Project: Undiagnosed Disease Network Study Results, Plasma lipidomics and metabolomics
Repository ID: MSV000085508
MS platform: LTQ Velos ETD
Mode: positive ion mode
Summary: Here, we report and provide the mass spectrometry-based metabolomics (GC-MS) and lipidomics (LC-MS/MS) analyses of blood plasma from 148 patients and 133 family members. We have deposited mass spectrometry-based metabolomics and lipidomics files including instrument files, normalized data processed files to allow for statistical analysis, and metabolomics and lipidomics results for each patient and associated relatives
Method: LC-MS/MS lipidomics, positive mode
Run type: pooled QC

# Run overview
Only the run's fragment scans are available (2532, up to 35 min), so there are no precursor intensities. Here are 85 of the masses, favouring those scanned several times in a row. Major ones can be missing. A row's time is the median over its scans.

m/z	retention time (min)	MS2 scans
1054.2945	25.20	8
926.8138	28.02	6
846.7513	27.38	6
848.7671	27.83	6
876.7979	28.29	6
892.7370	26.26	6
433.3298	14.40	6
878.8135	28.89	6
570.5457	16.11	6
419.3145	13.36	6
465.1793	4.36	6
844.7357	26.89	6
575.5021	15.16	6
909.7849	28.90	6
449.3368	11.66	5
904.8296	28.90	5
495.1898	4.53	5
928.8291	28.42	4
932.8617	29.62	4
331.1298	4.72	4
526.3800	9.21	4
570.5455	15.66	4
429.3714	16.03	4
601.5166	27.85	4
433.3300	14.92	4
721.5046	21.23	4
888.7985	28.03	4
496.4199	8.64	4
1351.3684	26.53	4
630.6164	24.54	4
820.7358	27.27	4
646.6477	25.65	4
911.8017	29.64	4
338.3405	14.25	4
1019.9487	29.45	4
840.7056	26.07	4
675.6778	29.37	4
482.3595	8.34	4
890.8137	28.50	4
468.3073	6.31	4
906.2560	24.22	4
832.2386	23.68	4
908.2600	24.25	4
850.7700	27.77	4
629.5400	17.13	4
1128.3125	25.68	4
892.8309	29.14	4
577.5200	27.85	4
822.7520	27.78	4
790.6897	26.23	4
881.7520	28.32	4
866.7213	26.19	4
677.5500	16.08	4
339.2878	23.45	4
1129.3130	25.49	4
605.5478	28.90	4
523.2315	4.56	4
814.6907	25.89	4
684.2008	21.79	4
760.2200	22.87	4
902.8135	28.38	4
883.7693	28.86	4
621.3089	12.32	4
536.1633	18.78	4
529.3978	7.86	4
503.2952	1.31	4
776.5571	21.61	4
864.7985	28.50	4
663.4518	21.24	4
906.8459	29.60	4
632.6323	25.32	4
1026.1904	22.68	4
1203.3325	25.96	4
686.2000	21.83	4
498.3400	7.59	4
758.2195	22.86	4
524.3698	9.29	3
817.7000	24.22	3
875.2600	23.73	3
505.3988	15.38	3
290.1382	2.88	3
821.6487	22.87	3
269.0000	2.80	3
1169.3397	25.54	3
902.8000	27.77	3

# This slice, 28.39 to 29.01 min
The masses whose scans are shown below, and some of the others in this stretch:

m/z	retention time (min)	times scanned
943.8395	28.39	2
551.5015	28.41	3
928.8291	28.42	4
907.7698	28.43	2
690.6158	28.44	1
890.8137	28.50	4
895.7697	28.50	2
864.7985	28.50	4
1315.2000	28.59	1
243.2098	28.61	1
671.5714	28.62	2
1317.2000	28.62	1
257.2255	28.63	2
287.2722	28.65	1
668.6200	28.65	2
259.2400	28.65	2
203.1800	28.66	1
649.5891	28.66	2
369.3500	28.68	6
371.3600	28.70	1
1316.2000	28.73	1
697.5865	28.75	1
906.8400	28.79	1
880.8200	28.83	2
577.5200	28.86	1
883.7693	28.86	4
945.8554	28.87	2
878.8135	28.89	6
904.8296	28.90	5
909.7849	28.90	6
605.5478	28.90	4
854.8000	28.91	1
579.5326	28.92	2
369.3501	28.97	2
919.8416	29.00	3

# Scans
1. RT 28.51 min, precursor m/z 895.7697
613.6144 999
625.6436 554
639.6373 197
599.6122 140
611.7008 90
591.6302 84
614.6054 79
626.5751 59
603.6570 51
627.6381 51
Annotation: Likely formula C56H104O6 ([M+Na]+, ion C56H104NaO6+). A better scan would help confirm this. (p = 0.92).
Fragment ions:
  599.6122 C42H79O+
  613.6144 C39H81O4+
  627.6381 C42H84NaO+
  639.6373 C43H84NaO+

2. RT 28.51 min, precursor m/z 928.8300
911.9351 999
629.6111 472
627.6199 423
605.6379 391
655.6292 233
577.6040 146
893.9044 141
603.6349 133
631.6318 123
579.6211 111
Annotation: Tentative composition C59H110NO6+.

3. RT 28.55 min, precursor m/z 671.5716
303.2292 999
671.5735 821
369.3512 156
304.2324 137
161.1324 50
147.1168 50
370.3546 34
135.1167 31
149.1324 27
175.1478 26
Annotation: Tentatively the lipid CE 18:2 (C45H76O2, [M+Na]+). (p = 0.57).
Fragment ions:
  147.1168 C11H15+
  161.1324 C12H17+
  303.2292 C18H32NaO2+
  369.3512 C27H45+
  671.5735 precursor

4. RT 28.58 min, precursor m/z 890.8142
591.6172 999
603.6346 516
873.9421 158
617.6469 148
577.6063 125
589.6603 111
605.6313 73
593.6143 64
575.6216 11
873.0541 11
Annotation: Appears at about the same time as scan 1, and together they fit one molecule, C56H104O6, as [M+Na]+ there and [M+NH4]+ here. So this ion is probably C56H108NO6+.

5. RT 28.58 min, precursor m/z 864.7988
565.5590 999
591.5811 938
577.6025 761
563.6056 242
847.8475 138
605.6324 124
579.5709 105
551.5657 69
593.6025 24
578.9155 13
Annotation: Tentative composition C54H106NO6+. A better scan would help confirm this.

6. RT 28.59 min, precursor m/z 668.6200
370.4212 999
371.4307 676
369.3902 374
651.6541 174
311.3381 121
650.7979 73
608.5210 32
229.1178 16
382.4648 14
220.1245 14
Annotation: Tentative composition C41H82NO5+. A better scan would help confirm this.

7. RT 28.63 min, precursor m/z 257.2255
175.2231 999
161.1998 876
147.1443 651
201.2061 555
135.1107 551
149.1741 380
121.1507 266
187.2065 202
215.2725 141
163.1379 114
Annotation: The ion is C19H29+. A better scan would help confirm this. Some main peaks are unassigned, so the spectrum may be mixed.

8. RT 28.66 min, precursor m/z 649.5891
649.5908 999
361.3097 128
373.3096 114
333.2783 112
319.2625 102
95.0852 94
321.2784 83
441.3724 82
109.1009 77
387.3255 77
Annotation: Elutes with scan 3, and the two masses fit one molecule, C45H76O2, as [M+Na]+ there and [M+H]+ here. Tentatively the lipid CE 18:2 (C45H76O2, [M+H]+). (p = 0.51).
Fragment ions:
  95.0852 C7H11+
  109.1009 C8H13+
  319.2625 C21H35O2+
  321.2784 C21H37O2+
  333.2783 C22H37O2+
  361.3097 C24H41O2+
  373.3096 C25H41O2+
  387.3255 C26H43O2+
  441.3724 C30H49O2+
  649.5908 precursor

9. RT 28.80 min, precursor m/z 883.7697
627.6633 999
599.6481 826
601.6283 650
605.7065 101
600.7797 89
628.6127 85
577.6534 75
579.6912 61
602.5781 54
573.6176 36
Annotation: The ion is C55H104NaO6+. (p = 0.97). Likely class: Glycerolipids. A better scan would help confirm this.
Fragment ions:
  601.6283 C42H81O+

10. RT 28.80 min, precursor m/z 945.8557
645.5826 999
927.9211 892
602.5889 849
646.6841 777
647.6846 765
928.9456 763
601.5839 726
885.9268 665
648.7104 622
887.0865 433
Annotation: Tentative composition C59H113N2O6+. This ion alone may not settle the call.

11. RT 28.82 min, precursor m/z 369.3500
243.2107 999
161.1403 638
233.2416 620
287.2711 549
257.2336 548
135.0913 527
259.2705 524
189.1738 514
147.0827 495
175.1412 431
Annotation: Tentative composition C27H45+. Some main peaks are unassigned, so the spectrum may be mixed.

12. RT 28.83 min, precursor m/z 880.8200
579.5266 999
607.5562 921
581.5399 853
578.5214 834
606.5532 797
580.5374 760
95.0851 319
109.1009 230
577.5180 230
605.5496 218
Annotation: The ion is C55H108NO6+. What was isolated is the M+2 isotope of that ion.

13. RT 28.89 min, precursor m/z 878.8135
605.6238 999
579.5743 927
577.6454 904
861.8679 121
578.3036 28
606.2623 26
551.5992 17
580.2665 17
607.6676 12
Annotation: The ion is C55H108NO6+. A better scan would help confirm this.

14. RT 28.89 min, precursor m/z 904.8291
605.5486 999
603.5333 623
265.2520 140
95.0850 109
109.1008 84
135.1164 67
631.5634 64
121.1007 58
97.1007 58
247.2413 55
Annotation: triacylglycerol; TG 54:2; C57H106O6; [M+NH4]+. Only the total of carbons and double bonds is known.
Fragment ions:
  95.0850 C7H11+
  97.1007 C7H13+
  109.1008 C8H13+
  121.1007 C9H13+
  135.1164 C10H15+
  247.2413 C18H31+
  265.2520 C18H33O+
  603.5333 C39H71O4+
  605.5486 C39H73O4+
  631.5634 C41H75O4+

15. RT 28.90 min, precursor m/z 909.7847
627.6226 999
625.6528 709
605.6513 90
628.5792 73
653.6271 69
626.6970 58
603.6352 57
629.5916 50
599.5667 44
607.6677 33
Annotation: Comes out with scan 14, and the two masses fit one molecule, C57H106O6, as [M+NH4]+ there and [M+Na]+ here. So this ion is probably C57H106NaO6+.

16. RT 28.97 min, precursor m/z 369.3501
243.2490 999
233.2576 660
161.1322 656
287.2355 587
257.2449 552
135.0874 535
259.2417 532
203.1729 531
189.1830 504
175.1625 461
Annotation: Tentative composition C27H45+. A better scan would help confirm this. Some main peaks are unassigned, so the spectrum may be mixed.

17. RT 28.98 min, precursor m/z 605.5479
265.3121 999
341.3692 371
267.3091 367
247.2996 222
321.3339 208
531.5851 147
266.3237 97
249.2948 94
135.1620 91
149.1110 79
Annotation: The ion is C39H73O4+. A better scan would help confirm this.

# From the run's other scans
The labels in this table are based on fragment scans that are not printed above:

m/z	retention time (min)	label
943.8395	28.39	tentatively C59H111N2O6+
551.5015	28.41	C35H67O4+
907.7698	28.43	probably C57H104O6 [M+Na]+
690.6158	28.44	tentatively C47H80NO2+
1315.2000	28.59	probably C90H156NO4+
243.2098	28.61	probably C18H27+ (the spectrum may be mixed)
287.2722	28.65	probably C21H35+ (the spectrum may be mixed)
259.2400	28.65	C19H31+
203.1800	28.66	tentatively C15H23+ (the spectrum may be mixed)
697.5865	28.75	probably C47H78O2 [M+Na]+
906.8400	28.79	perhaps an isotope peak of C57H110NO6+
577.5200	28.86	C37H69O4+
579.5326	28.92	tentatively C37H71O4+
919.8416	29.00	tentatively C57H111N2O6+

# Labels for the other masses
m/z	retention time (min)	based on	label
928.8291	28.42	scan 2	tentatively C59H110NO6+
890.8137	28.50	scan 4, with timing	probably [M+NH4]+ of the molecule that gives 895.7697 (C56H104O6)
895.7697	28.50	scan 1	probably C56H104O6 [M+Na]+
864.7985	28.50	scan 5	tentatively C54H106NO6+
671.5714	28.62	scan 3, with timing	probably [M+Na]+ of the molecule that gives 649.5891 (tentatively CE 18:2)
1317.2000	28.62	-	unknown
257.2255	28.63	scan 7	probably C19H29+ (the spectrum may be mixed)
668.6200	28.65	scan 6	tentatively C41H82NO5+
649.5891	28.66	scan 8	tentatively CE 18:2, C45H76O2 [M+H]+
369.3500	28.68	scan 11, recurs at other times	tentatively C27H45+ (the spectrum may be mixed) (perhaps background, or a peak's tail)
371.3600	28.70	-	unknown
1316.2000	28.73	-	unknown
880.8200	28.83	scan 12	perhaps an isotope peak of C55H108NO6+
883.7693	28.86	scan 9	probably C55H104NaO6+
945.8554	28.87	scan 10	tentatively C59H113N2O6+
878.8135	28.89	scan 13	probably C55H108NO6+
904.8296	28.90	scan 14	TG 54:2, C57H106O6 [M+NH4]+
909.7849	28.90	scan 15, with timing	probably [M+Na]+ of the molecule that gives 904.8296 (TG 54:2)
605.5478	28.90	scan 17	probably C39H73O4+
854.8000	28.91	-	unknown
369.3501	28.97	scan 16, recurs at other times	tentatively C27H45+ (the spectrum may be mixed) (perhaps background, or a peak's tail)

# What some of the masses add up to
- At 28.50 min, 2 masses probably come from one molecule, C56H104O6: 895.7697 [M+Na]+ and 890.8137 [M+NH4]+.
- At 28.66 min, 2 masses probably come from one molecule, tentatively CE 18:2 (C45H76O2): 649.5891 [M+H]+ and 671.5714 [M+Na]+.
- At 28.90 min, 2 masses probably come from one molecule, TG 54:2 (C57H106O6): 904.8296 [M+NH4]+ and 909.7849 [M+Na]+.